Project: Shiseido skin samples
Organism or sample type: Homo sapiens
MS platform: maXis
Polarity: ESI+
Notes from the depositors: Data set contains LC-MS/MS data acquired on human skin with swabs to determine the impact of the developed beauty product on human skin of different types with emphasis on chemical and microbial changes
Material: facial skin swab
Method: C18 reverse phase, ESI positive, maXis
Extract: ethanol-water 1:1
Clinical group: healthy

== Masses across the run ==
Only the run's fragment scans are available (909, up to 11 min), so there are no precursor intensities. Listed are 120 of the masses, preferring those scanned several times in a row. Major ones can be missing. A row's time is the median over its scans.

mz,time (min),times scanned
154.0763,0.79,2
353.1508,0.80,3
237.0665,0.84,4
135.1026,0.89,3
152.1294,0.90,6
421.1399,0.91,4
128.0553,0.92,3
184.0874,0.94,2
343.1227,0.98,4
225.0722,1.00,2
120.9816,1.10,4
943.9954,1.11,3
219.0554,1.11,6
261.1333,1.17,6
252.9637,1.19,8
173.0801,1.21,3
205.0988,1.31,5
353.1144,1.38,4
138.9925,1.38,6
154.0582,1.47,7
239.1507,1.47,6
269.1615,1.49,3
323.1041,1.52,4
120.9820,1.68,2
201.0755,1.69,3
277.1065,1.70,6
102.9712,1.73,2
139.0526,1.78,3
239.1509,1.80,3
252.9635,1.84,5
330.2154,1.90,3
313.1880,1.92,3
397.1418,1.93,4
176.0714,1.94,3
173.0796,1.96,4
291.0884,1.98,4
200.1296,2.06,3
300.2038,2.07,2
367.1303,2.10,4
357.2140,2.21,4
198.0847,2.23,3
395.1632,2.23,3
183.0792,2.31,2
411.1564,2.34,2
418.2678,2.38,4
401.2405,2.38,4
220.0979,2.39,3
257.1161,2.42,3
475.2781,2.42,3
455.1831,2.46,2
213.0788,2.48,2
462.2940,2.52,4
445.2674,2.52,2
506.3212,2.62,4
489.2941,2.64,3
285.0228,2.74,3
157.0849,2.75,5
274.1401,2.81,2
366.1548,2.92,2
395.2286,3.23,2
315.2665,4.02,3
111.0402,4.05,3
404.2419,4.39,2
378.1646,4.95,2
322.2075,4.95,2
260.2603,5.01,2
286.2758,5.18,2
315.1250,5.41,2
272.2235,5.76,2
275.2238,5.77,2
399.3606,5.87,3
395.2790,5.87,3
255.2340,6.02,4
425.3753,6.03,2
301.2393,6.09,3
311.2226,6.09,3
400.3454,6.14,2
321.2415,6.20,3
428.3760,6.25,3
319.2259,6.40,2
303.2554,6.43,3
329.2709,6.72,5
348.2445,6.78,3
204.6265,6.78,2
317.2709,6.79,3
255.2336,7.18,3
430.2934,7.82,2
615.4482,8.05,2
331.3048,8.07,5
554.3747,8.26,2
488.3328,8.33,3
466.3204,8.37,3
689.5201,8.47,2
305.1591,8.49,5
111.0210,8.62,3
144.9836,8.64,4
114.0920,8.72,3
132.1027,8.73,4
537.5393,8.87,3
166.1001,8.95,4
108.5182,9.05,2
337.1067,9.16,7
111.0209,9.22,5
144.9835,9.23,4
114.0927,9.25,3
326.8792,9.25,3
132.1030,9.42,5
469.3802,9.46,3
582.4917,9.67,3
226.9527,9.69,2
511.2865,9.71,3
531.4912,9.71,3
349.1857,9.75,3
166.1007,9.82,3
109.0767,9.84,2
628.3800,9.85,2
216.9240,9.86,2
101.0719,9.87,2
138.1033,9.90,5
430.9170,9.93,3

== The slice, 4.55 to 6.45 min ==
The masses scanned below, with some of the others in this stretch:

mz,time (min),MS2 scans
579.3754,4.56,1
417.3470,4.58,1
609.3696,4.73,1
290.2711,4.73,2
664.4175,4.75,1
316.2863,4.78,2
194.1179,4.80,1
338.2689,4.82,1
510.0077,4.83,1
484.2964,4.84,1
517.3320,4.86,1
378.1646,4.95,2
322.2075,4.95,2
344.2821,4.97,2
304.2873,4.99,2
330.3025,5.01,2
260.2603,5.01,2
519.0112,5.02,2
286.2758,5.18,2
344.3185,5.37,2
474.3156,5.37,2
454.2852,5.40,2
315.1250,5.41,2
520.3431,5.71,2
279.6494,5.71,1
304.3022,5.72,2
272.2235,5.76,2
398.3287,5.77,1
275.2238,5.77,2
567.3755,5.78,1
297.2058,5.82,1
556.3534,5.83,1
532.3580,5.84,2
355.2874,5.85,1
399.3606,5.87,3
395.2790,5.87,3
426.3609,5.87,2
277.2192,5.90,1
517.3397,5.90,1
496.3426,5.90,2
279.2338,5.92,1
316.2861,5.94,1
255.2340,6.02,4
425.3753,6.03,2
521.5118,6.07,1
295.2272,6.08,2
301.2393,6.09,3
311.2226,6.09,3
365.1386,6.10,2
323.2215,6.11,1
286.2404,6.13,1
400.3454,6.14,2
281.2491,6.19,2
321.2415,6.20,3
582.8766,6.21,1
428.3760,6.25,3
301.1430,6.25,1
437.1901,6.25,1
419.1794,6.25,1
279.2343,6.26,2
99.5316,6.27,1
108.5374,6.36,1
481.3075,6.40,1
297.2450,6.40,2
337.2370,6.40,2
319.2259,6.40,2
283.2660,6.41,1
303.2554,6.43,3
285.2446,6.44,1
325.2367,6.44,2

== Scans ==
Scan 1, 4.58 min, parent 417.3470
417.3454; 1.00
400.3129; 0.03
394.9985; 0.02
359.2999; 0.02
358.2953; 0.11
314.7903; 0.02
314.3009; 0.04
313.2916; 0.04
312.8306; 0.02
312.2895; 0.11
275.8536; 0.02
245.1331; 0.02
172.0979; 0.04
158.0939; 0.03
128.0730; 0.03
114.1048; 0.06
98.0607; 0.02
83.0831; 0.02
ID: Ranked ion formulas (unconfirmed): C26H45N2O2+, score 0.18.

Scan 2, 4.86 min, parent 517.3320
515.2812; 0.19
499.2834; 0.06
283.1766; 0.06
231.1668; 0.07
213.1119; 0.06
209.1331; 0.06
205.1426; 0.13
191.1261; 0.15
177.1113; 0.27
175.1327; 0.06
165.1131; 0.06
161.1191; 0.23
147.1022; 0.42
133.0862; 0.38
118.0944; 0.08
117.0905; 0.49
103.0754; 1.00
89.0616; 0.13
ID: Small ions: 89.0616 C4H9O2+. Ranked ion formulas (unconfirmed): C26H49N2O6S+, score 0.33.

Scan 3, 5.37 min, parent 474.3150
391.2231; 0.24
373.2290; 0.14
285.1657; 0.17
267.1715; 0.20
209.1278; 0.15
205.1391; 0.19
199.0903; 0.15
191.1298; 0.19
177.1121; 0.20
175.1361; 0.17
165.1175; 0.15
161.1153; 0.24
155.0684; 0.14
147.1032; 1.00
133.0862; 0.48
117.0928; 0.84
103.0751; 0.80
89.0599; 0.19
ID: Small ions: 117.0928 C6H13O2+, 89.0599 C4H9O2+.

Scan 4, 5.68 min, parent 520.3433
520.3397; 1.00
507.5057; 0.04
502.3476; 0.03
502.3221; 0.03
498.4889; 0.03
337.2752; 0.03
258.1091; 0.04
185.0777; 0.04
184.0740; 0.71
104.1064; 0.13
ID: Level 3: LPC 18:2 | C26H50NO7P | [M+H]+. Double-bond position and branching are not determined.
Peaks: 104.1064 = C5H14NO+ | 258.1091 = C8H21NO6P+ | 337.2752 = C21H37O3+ | 520.3397 = C26H51NO7P+ (precursor)

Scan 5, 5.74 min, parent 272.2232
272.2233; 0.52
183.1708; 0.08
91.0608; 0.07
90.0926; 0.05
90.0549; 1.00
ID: [M+H]+ of C15H29NO3; a weak lead is N-Dodecanoyl-N-methylglycine, CCCCCCCCCCCC(=O)N(C)CC(=O)O or something close to it. Estimated probability 0.66.
Peaks: 90.0549 = C3H8NO2+ | 90.0926 = C4H12NO+ | 272.2233 = C15H30NO3+ (precursor)

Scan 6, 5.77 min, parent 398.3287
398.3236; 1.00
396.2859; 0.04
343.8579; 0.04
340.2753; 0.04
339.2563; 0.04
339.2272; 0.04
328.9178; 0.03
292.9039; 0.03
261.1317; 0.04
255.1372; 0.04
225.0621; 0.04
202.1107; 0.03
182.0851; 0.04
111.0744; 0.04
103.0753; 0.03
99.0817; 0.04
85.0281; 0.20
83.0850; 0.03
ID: Precursor loses C3H9N to 339.2563. Small ions: 83.0850 C6H11+. Ranked ion formulas (unconfirmed): C23H44NO4+, score 0.11.

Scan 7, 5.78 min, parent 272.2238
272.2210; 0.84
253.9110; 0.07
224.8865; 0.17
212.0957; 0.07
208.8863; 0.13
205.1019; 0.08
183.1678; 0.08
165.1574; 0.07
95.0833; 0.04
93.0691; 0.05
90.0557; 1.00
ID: Ion C15H30NO3+, likely [M+H]+ of C15H29NO3; structure open. Estimated probability 0.95.
Peaks: 90.0557 = C3H8NO2+ | 93.0691 = C7H9+ | 272.2210 = C15H30NO3+ (precursor)
Chance of each structure for C15H29NO3 [M+H]+: N-Dodecanoyl-N-methylglycine, CCCCCCCCCCCC(=O)N(C)CC(=O)O, p=33% | 2-(dodecanoylamino)propanoic acid, CCCCCCCCCCCC(=O)NC(C)C(=O)O, p=4% | none of these, p=63%

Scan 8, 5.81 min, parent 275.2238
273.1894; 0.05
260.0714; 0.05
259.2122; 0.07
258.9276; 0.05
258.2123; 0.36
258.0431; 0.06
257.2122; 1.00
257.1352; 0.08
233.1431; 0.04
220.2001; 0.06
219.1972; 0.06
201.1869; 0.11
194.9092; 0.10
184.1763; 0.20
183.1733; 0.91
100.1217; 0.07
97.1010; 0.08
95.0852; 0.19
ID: Likely the lipid MG 12:0 (C15H30O4, [M+H]+). A better scan would help confirm this. Estimated probability 0.74.
Peaks: 95.0852 = C7H11+ | 97.1010 = C7H13+ | 183.1733 = C12H23O+ (loss of C3H8O3) | 201.1869 = C12H25O2+ (loss of C3H6O2) | 219.1972 = C12H27O3+ (loss of C3H4O) | 257.2122 = C15H29O3+ (loss of H2O)

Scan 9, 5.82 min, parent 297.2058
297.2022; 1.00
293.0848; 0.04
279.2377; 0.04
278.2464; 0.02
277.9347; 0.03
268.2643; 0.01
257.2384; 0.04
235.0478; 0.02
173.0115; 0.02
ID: Elutes with scan 8, and together they fit one molecule, C15H30O4, as [M+H]+ there and [M+Na]+ here. The ion is then C15H30NaO4+.

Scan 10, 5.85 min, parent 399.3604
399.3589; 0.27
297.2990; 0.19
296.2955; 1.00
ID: [M+H]+ of C23H46N2O3; probably pendecamaine, CCCCCCCCCCCCCCCC(=O)NCCC[N+](C)(C)CC(=O)[O-] or a near isomer. Estimated probability 0.80.
Peaks: 296.2955 = C19H38NO+ | 399.3589 = C23H47N2O3+ (precursor)

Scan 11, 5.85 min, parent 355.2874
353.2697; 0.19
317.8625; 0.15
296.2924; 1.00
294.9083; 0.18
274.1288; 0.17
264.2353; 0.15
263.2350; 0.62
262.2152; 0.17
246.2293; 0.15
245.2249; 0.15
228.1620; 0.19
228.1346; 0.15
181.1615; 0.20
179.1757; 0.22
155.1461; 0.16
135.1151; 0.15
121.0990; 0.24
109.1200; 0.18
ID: Ion formula probably C21H39O4+. A better scan would help confirm this. Some main peaks are unassigned, so the spectrum may be mixed.

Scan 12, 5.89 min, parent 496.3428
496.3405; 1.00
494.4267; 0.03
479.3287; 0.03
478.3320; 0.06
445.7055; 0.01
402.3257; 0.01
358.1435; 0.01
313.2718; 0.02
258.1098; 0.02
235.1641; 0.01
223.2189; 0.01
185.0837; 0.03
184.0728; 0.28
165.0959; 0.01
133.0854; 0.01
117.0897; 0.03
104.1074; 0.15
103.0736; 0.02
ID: lysophosphatidylcholine; LPC 16:0; C24H50NO7P; [M+H]+. Branching and the place of the chain on the backbone are not determined.
Peaks: 103.0736 = C5H11O2+ | 104.1074 = C5H14NO+ | 117.0897 = C6H13O2+ | 184.0728 = C5H15NO4P+ | 313.2718 = C19H37O3+ | 478.3320 = C24H49NO6P+ (loss of H2O) | 496.3405 = C24H51NO7P+ (precursor)

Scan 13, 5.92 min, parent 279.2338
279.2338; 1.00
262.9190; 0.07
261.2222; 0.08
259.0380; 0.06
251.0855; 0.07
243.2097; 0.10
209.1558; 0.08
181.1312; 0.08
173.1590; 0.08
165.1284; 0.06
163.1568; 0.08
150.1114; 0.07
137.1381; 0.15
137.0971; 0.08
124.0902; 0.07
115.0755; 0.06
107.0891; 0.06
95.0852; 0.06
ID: Composition C18H31O2+; not identified further. A better scan would help confirm this.

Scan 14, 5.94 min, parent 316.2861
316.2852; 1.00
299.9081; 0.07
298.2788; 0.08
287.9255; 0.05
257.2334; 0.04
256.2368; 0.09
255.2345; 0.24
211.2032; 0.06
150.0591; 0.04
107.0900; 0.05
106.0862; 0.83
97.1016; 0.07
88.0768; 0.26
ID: [M+H]+ of C18H37NO3; probably N,N-bis(2-hydroxyethyl)tetradecanamide, CCCCCCCCCCCCCC(=O)N(CCO)CCO or a near isomer. Estimated probability 0.71.
Peaks: 88.0768 = C4H10NO+ | 97.1016 = C7H13+ | 106.0862 = C4H12NO2+ | 255.2345 = C16H31O2+ (loss of C2H7NO) | 316.2852 = C18H38NO3+ (precursor)

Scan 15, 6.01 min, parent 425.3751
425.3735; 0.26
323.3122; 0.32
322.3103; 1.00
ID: [M+H]+ of C25H48N2O3; a weak lead is CCCCCCCCC=CCCCCCCCC(=O)NCCC[N+](C)(C)CC(=O)[O-] or something close to it. A better scan would help confirm this. Estimated probability 0.66.
Peaks: 322.3103 = C21H40NO+ | 425.3735 = C25H49N2O3+ (precursor)

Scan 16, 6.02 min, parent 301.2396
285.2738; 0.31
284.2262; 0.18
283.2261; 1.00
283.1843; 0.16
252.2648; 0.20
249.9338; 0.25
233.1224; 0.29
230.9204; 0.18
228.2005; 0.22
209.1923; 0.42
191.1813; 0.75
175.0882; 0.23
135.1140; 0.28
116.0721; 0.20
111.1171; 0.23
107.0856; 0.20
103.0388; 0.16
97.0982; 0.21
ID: Small ions: 111.1171 C8H15+, 103.0388 C4H7O3+.

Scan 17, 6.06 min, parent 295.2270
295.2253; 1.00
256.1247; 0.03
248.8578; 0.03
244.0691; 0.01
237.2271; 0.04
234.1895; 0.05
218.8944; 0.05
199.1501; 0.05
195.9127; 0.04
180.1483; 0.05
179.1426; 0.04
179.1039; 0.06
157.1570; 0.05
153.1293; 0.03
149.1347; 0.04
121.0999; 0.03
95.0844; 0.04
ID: Composition C18H31O3+; not identified further. A better scan would help confirm this.

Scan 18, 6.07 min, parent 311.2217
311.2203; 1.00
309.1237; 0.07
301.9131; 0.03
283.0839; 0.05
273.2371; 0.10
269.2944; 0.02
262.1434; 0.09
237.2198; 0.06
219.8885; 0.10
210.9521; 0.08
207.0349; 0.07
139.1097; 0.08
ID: Ion formula probably C16H32NaO4+. This ion alone may not settle the call.

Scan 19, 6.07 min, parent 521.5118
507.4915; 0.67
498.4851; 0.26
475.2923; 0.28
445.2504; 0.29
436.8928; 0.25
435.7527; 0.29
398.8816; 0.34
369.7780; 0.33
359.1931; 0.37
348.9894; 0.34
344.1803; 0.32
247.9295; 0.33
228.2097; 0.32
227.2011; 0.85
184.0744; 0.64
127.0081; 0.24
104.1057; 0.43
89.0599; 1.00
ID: Small ions: 104.1057 C5H14NO+, 89.0599 C4H9O2+.

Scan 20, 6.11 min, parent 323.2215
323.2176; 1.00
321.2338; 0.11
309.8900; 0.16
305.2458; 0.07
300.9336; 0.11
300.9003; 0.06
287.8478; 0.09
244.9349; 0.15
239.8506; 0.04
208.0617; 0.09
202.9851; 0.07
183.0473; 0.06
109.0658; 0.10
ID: Ion formula probably C17H32NaO4+. This ion alone may not settle the call.

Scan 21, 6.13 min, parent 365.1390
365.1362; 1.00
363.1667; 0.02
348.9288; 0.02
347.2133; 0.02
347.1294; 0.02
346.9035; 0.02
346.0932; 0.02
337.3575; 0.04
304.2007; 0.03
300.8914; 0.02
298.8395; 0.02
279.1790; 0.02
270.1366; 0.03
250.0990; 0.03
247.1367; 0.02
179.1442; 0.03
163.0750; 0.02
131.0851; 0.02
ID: Composition C20H22NaO5+; not identified further. This ion alone may not settle the call.

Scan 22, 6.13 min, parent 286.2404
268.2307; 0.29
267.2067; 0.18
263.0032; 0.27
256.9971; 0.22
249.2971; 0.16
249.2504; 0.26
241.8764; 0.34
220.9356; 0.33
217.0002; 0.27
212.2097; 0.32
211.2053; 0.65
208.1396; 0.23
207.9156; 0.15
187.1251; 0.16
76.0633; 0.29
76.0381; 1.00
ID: Precursor loses H2O to 268.2307. Small ions: 76.0381 C2H6NO2+.

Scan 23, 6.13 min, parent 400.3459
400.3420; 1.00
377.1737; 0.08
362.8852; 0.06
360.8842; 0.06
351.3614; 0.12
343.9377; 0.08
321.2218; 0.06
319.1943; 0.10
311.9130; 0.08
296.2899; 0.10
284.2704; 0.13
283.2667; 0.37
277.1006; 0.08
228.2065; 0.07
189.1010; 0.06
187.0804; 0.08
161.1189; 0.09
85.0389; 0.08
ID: Ion formula probably C23H46NO4+. A better scan would help confirm this.

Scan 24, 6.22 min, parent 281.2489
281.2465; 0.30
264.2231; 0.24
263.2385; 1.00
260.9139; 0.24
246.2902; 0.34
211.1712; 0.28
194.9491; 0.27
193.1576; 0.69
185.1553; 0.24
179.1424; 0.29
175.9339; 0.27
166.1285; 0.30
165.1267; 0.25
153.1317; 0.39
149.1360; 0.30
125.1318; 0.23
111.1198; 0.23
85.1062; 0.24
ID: A weak lead: FA 18:2, C18H32O2, [M+H]+.

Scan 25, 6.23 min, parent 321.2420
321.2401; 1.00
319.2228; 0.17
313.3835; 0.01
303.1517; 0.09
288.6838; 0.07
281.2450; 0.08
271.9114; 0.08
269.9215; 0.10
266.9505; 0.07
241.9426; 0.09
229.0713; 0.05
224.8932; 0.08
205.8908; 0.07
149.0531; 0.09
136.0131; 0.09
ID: Ion formula probably C18H34NaO3+. This ion alone may not settle the call.

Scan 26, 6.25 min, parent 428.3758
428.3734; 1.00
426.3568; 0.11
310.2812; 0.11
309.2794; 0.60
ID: [M]+ of C25H50NO4; a weak lead is CCCCCCCCC=CCCCCCCCC(=O)OCC[N+](C)(CCO)CCO or something close to it. Estimated probability 0.57.
Peaks: 309.2794 = C20H37O2+ | 428.3734 = C25H50NO4+ (precursor)

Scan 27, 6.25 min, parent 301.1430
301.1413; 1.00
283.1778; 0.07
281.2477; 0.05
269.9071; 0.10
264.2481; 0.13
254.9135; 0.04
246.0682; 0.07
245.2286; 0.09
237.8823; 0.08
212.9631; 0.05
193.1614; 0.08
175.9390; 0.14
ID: Composition C16H22NaO4+; not identified further. This ion alone may not settle the call.

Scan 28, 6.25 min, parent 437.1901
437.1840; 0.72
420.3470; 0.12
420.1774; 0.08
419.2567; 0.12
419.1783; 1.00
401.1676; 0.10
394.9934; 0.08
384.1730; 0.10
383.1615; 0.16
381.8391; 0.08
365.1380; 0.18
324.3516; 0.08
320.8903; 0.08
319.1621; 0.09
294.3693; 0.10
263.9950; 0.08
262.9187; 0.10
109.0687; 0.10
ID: Precursor loses H2O to 419.1783, 2 H2O to 401.1676, 3 H2O to 383.1615. Ranked ion formulas (unconfirmed): C19H30N2NaO8+, score 0.37.

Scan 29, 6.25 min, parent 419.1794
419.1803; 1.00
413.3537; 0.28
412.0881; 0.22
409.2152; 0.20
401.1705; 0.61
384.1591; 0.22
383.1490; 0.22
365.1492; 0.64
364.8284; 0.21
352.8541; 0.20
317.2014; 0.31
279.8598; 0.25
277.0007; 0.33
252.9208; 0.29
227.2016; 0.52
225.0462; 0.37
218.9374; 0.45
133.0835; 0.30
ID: Precursor loses H2O to 401.1705, 3 H2O to 365.1492.

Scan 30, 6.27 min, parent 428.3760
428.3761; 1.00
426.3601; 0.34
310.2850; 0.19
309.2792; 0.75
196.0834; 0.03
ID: Composition C25H50NO4+; not identified further. Estimated probability 0.91.
Peaks: 309.2792 = C20H37O2+ | 428.3761 = C25H50NO4+ (precursor)
Chance of each structure for C25H50NO4 [M]+: CCCCCCCCCCCCCCCCOC(=O)CC(C[N+](C)(C)C)OC(C)=O (in silico), p=10% | none of these, p=90%

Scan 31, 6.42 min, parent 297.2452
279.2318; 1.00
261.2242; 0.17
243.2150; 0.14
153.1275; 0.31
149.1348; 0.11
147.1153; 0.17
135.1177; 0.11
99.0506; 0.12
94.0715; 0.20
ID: Ion C18H33O3+, likely [M+H]+ of C18H32O3; structure open. Estimated probability 0.96.
Peaks: 135.1177 = C10H15+ | 147.1153 = C11H15+ | 153.1275 = C10H17O+ | 261.2242 = C18H29O+ (loss of 2 H2O) | 279.2318 = C18H31O2+ (loss of H2O)

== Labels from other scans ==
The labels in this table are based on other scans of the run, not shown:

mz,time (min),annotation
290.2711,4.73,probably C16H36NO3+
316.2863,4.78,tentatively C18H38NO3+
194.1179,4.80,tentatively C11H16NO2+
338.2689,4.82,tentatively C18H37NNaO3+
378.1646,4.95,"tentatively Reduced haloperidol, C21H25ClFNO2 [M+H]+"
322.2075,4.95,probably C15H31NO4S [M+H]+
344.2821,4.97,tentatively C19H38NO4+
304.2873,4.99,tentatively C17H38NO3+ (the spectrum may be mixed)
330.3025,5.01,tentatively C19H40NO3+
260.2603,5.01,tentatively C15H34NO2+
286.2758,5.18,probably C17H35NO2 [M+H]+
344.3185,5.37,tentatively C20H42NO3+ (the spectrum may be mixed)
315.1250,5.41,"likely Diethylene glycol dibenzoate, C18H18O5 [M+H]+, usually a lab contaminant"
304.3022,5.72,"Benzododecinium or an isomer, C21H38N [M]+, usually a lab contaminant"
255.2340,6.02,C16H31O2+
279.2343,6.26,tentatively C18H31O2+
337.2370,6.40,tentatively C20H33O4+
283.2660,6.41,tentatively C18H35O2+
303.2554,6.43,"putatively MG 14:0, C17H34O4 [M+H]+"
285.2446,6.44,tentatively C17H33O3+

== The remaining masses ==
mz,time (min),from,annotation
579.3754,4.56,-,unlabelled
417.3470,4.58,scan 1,unlabelled
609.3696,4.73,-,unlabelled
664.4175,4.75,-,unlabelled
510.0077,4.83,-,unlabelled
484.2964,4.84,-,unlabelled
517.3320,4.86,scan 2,unlabelled
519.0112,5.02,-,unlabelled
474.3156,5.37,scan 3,unlabelled
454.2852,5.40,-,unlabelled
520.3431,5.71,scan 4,"LPC 18:2, C26H50NO7P [M+H]+"
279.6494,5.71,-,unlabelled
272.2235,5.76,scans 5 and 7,"tentatively N-Dodecanoyl-N-methylglycine or an isomer, C15H29NO3 [M+H]+, usually a lab contaminant"
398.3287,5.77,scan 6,unlabelled
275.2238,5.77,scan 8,"likely MG 12:0, C15H30O4 [M+H]+"
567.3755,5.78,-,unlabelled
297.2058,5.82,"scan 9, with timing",probably [M+Na]+ of the molecule that gives 275.2238 (likely MG 12:0)
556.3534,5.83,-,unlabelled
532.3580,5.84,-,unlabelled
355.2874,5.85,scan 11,tentatively C21H39O4+ (the spectrum may be mixed)
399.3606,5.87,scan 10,"likely pendecamaine or an isomer, C23H46N2O3 [M+H]+, usually a lab contaminant"
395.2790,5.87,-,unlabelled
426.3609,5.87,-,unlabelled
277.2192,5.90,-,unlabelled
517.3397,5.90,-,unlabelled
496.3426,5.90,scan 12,"LPC 16:0, C24H50NO7P [M+H]+"
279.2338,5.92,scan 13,probably C18H31O2+
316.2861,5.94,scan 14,"likely N,N-bis(2-hydroxyethyl)tetradecanamide or an isomer, C18H37NO3 [M+H]+, usually a lab contaminant"
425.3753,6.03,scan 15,"tentatively CCCCCCCCC=CCCCCCCCC(=O)NCCC[N+](C)(C)CC(=O)[O-] or an isomer, C25H48N2O3 [M+H]+, usually a lab contaminant"
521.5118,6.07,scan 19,unlabelled
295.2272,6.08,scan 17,probably C18H31O3+
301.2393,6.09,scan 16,unlabelled
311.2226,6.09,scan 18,tentatively C16H32NaO4+
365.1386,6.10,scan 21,probably C20H22NaO5+
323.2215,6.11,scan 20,tentatively C17H32NaO4+
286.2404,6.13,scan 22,unlabelled
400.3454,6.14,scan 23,tentatively C23H46NO4+
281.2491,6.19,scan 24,"tentatively FA 18:2, C18H32O2 [M+H]+"
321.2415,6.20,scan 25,tentatively C18H34NaO3+
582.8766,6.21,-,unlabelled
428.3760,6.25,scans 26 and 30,"tentatively CCCCCCCCC=CCCCCCCCC(=O)OCC[N+](C)(CCO)CCO or an isomer, C25H50NO4 [M]+, usually a lab contaminant"
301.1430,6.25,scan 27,probably C16H22NaO4+
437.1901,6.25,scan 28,unlabelled
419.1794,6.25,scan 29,unlabelled
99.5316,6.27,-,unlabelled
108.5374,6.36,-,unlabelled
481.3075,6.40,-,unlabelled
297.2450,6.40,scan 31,probably C18H32O3 [M+H]+
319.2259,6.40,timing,probably [M+Na]+ of the molecule that gives 297.2450 (C18H32O3)
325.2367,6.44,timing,probably [M+Na]+ of the molecule that gives 303.2554 (putatively MG 14:0)

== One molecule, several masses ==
- At 5.77 min, 2 masses probably come from one molecule, likely MG 12:0 (C15H30O4): 275.2238 [M+H]+ and 297.2058 [M+Na]+.
- At 6.40 min, 2 masses probably come from one molecule, C18H32O3: 297.2450 [M+H]+ and 319.2259 [M+Na]+.
- At 6.43 min, 2 masses probably come from one molecule, putatively MG 14:0 (C17H34O4): 303.2554 [M+H]+ and 325.2367 [M+Na]+.